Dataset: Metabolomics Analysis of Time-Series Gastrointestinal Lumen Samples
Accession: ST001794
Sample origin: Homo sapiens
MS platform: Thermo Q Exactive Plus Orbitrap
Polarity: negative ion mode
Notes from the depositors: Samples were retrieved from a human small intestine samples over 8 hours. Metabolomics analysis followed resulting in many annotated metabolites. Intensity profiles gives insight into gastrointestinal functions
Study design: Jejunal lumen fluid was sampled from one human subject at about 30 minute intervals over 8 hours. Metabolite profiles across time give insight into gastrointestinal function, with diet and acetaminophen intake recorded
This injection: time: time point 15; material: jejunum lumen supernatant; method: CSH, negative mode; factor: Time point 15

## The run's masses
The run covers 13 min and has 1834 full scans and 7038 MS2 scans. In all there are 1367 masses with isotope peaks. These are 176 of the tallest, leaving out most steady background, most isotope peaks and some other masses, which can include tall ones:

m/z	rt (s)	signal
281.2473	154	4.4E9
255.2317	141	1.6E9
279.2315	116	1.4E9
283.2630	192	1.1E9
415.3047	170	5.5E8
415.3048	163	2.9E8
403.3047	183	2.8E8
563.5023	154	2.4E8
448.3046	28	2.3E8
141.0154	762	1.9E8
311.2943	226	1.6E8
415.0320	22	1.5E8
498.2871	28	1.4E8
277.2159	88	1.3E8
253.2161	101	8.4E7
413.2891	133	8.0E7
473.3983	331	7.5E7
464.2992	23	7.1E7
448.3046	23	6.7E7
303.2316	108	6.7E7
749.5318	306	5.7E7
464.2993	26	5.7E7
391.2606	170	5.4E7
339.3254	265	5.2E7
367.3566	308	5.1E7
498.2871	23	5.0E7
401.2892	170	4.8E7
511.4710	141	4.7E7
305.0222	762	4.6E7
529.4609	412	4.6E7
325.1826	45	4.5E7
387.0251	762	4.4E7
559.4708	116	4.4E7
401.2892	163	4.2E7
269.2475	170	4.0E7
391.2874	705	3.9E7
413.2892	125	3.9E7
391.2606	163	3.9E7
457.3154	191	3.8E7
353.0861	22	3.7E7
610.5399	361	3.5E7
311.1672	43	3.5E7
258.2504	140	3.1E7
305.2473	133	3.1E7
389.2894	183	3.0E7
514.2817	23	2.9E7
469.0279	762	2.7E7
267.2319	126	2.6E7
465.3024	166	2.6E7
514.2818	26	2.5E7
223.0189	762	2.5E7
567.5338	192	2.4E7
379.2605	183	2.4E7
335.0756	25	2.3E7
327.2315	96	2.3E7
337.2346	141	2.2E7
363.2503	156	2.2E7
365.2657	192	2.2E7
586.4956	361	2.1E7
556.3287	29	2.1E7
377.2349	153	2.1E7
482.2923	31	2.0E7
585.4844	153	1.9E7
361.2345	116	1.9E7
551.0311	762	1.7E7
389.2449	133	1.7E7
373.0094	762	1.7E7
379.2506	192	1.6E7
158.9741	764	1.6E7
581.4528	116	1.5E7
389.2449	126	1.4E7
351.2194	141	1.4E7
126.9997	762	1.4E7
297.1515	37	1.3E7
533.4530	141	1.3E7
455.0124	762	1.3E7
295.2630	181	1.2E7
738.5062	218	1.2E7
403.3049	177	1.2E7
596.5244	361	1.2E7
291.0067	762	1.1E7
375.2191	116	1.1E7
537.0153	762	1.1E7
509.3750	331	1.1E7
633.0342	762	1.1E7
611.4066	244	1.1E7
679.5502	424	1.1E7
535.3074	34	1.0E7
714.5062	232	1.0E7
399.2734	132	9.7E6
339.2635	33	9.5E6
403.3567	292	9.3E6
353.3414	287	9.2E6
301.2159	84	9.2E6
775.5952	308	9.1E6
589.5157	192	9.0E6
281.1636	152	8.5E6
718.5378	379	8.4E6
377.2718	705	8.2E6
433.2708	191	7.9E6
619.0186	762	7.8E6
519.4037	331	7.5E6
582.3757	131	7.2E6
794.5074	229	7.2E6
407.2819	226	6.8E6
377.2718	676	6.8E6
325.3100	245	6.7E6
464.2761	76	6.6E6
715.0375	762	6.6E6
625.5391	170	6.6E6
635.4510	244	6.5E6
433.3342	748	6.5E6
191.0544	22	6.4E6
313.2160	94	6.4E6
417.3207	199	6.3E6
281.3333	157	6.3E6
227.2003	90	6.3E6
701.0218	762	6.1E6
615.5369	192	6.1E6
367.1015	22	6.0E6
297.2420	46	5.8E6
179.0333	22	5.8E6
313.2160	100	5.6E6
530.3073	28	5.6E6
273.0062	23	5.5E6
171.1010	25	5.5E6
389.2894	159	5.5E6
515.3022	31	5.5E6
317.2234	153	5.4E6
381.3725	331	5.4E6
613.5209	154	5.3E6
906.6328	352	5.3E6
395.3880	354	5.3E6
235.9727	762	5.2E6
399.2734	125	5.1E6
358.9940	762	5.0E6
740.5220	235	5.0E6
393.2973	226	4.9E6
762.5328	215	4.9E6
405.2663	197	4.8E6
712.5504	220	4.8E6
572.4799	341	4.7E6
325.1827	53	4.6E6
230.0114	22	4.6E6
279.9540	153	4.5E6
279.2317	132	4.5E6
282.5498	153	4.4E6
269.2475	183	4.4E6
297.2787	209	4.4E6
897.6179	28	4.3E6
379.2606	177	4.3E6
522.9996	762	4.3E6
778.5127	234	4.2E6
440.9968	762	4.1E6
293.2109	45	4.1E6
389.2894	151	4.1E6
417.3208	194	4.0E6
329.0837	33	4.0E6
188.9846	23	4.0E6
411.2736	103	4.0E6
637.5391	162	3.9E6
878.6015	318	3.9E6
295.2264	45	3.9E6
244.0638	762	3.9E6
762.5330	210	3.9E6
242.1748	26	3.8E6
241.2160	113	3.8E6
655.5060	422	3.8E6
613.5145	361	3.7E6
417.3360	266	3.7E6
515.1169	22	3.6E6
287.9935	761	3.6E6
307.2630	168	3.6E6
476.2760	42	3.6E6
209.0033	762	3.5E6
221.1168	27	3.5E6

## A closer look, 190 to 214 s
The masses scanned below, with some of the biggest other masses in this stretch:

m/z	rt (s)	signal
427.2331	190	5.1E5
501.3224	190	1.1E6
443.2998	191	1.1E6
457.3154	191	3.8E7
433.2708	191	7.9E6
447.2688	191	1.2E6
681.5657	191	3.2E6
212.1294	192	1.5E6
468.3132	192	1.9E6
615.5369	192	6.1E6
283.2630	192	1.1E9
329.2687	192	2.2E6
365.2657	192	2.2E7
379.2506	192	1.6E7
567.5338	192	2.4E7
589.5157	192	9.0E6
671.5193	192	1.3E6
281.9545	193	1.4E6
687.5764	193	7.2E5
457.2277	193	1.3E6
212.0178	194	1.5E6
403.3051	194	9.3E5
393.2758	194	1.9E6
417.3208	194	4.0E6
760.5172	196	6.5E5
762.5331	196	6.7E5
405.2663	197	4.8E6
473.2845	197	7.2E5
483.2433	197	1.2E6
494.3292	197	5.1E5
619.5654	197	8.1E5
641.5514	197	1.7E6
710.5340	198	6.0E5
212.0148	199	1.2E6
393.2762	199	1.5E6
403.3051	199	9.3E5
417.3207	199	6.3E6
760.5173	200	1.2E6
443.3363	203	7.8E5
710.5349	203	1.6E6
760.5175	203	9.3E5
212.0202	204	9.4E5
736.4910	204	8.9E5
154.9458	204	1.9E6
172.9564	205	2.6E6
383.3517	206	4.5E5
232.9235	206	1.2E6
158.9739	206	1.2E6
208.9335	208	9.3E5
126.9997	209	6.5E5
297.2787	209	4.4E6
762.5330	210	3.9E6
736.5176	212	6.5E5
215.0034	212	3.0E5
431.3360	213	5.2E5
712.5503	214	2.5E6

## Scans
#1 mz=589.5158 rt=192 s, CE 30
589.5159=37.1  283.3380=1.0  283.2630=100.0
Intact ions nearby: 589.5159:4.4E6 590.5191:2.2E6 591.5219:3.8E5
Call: The ion is C36H70NaO4-. This ion alone may not settle the call.
Peaks: 283.2630 C18H35O2- | 589.5159 precursor

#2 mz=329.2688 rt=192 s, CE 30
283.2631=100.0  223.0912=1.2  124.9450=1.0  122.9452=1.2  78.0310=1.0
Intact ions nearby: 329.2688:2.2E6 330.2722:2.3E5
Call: The ion is C19H37O4-. Likely class: Fatty Acyls.
Peaks: 283.2631 C18H35O2- loss of CH2O2

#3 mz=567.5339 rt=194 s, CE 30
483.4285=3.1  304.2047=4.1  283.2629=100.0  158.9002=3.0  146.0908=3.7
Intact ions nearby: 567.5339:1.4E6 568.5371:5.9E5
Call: Elutes with scan 2, and together they fit one molecule, C18H36O2, as [M+HCOO]- there and [2M-H]- here. So this ion is probably C36H71O4-.
Peaks: 283.2629 C18H35O2-

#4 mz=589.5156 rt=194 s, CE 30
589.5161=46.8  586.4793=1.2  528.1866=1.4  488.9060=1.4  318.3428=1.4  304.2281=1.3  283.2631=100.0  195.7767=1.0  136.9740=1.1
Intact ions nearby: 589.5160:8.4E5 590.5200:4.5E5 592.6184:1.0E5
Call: Elutes with scan 2, and together they fit one molecule, C18H36O2, as [M+HCOO]- there and [2M+Na-2H]- here. The ion is then C36H70NaO4-.
Peaks: 283.2631 C18H35O2- | 589.5161 precursor

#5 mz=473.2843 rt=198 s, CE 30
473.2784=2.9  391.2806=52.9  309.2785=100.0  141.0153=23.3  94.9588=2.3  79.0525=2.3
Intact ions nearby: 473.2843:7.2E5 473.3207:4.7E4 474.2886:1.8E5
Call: Formula candidates: C23H41N2O8- 0.46.

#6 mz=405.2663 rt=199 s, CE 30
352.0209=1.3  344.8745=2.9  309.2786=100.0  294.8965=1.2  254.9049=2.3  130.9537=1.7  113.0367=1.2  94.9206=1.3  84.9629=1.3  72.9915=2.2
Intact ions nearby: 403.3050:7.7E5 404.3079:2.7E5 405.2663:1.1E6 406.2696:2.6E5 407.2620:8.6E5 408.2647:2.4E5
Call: Formula candidates: C21H41O5S- 0.13.

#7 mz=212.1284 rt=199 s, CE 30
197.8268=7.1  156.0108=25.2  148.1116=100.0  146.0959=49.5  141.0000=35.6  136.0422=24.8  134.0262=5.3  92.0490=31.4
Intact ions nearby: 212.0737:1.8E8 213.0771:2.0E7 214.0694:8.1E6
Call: Precursor loses CH2O2 + H2O to 148.1116. The spectrum may be mixed.

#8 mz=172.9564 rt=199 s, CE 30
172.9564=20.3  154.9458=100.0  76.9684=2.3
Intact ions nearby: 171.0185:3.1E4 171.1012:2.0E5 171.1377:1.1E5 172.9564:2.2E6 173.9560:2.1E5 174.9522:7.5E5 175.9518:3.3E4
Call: Best ion formula, uncertain: C7H3Cl2O-. Possibly formed in the source.

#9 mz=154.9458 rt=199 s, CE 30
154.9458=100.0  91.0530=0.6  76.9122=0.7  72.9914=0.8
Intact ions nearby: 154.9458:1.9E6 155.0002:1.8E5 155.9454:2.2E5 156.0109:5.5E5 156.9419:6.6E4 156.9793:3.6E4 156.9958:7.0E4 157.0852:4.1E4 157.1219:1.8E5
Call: Likely inorganic or metal-containing ion. This scan alone may not settle the call.

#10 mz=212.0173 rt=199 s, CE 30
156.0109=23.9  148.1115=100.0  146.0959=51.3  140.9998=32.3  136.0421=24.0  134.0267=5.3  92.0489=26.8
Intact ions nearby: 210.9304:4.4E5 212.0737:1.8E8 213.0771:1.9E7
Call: Unknown. The spectrum may be mixed.

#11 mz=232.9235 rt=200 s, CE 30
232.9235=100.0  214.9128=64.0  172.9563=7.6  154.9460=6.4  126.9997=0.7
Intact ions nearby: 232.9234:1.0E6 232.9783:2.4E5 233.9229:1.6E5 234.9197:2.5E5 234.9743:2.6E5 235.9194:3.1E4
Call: Likely inorganic or metal-containing ion.

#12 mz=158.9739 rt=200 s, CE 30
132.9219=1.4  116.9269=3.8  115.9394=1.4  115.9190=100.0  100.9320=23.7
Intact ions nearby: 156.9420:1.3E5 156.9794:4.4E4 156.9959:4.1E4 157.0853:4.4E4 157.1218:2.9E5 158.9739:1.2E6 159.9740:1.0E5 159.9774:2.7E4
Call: Likely inorganic or metal-containing ion.

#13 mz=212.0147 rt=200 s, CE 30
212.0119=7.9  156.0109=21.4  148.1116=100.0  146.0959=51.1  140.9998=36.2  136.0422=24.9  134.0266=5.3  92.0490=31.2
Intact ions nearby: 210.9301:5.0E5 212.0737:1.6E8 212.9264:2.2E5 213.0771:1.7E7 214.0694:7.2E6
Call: No confident match or formula. The spectrum may be mixed.

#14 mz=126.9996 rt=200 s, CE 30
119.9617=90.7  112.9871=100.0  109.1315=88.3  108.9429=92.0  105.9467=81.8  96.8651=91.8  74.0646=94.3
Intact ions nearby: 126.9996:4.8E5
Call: Likely inorganic or metal-containing ion.

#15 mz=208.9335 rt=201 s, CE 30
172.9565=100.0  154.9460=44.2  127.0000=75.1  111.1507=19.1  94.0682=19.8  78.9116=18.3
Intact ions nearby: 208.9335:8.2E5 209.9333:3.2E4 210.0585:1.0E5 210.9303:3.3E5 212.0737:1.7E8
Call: Ion C7H4Cl3O-, likely [M-H]- of C7H5Cl3O; structure open. This scan alone may not settle the call.
Peaks: 172.9565 C7H3Cl2O- loss of HCl

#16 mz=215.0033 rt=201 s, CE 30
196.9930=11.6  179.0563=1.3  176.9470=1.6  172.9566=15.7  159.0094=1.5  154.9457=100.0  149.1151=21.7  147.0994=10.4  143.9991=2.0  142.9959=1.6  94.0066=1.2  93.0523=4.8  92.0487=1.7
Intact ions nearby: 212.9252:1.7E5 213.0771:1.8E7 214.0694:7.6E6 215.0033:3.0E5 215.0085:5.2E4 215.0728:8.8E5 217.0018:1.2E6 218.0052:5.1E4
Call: Formula candidates: C8H8ClN2OS- 0.45. The spectrum may be mixed.

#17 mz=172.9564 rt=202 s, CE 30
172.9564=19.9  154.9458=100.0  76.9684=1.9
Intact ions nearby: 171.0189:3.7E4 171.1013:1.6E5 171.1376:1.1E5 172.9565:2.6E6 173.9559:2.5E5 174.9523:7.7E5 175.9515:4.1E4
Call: Best ion formula, uncertain: C7H3Cl2O-. Possibly formed in the source.

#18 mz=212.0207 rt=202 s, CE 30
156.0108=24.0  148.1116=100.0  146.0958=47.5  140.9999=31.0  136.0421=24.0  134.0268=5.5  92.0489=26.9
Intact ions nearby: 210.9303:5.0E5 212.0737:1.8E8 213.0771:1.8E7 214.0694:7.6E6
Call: Unknown. The spectrum may be mixed.

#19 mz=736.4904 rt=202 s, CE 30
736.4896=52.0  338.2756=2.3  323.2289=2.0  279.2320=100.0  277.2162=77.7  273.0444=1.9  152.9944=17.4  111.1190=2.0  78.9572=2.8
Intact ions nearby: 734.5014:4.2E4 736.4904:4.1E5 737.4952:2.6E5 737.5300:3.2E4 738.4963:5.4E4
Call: Ion C41H71NO8P-, likely [M-H]- of C41H72NO8P; structure open. Likely class: Glycerophospholipids.
Peaks: 152.9944 C3H6O5P- | 277.2162 C18H29O2- | 279.2320 C18H31O2- | 736.4896 precursor

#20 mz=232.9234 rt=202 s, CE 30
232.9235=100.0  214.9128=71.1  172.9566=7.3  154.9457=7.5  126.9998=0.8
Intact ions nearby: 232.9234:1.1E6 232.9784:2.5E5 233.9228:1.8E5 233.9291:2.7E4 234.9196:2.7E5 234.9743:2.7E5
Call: Likely inorganic or metal-containing ion.

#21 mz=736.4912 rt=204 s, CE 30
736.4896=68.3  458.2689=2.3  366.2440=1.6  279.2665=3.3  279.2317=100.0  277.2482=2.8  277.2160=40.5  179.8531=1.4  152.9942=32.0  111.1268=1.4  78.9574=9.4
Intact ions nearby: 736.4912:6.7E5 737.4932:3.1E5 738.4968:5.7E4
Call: Ion C41H71NO8P-, likely [M-H]- of C41H72NO8P; structure open. Likely class: Glycerophospholipids.
Peaks: 152.9942 C3H6O5P- | 277.2160 C18H29O2- | 279.2317 C18H31O2- | 736.4896 precursor
Possible structures for C41H72NO8P [M-H]- (probability): CCC=CCC=CCC=CCCCCCCCC(=O)OCC(O)COP(=O)(O)OCCNC(=O)CCCCCCCC=CCC=CCCCCC (0.29) | something else (0.71)

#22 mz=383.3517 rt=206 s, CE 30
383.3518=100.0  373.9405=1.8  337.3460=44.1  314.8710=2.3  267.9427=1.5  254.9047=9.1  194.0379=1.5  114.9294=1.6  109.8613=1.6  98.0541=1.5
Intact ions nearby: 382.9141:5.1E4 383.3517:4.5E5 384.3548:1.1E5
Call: The ion is C24H47O3-. Likely class: Fatty Acyls.
Peaks: 337.3460 C23H45O- loss of CH2O2 | 383.3518 precursor

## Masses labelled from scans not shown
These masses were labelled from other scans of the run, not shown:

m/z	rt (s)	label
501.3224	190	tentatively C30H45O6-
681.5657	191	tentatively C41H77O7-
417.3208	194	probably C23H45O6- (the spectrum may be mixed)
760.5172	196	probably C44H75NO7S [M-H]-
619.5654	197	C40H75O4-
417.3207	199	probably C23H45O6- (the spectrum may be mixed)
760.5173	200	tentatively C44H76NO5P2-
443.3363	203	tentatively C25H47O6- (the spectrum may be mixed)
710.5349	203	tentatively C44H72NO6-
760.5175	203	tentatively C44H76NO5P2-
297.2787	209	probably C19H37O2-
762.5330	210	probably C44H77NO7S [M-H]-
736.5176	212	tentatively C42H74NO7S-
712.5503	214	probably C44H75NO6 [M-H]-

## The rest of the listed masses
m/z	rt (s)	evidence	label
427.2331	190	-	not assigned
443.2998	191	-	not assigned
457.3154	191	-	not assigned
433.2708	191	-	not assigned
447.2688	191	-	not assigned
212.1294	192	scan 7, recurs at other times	not assigned (perhaps background, or a peak's tail)
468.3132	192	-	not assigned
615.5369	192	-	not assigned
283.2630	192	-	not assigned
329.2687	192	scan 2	C19H37O4-, which with 365.2657, 567.5338 and 589.5157 fits [M+HCOO]- of C18H36O2
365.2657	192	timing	probably [M-H+CH3COONa]- of the molecule that gives 329.2687 (C18H36O2)
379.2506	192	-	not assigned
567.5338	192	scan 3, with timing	probably [2M-H]- of the molecule that gives 329.2687 (C18H36O2)
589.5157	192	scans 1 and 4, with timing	probably [2M+Na-2H]- of the molecule that gives 329.2687 (C18H36O2)
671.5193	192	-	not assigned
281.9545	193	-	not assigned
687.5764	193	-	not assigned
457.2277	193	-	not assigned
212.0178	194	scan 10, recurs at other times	not assigned (perhaps background, or a peak's tail)
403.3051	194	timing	probably [M+HCOO]- of the molecule that gives 417.3208 (C21H42O4)
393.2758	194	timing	probably [M+Cl]- of the molecule that gives 417.3208 (C21H42O4)
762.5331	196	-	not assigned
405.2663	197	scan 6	not assigned
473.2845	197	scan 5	not assigned
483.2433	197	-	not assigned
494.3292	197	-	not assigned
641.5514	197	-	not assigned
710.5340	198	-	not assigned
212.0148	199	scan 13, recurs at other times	not assigned (perhaps background, or a peak's tail)
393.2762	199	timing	probably [M+Cl]- of the molecule that gives 417.3207 (C21H42O4)
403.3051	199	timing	probably [M+HCOO]- of the molecule that gives 417.3207 (C21H42O4)
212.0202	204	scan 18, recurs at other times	not assigned (perhaps background, or a peak's tail)
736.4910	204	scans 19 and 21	probably C41H72NO8P [M-H]-
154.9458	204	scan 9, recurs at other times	probably an inorganic or metal-containing ion (perhaps background, or a peak's tail)
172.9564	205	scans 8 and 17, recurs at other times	tentatively C7H3Cl2O- (perhaps background, or a peak's tail)
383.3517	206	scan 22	C24H47O3-
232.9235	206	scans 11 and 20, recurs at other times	probably an inorganic or metal-containing ion (perhaps background, or a peak's tail)
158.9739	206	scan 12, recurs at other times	probably an inorganic or metal-containing ion (perhaps background, or a peak's tail)
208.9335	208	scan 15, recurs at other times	probably C7H5Cl3O [M-H]- (perhaps background, or a peak's tail)
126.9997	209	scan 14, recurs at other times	probably an inorganic or metal-containing ion (perhaps background, or a peak's tail)
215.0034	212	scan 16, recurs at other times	not assigned (perhaps background, or a peak's tail)
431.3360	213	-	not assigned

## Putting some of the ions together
- At 192 s, 4 masses probably come from one molecule, C18H36O2: 329.2687 [M+HCOO]-, 365.2657 [M-H+CH3COONa]-, 567.5338 [2M-H]- and 589.5157 [2M+Na-2H]-.
- At 194 s, 3 masses probably come from one molecule, C21H42O4: 417.3208 [M+CH3COO]-, 403.3051 [M+HCOO]- and 393.2758 [M+Cl]-.
- At 199 s, 3 masses probably come from one molecule, C21H42O4: 417.3207 [M+CH3COO]-, 403.3051 [M+HCOO]- and 393.2762 [M+Cl]-.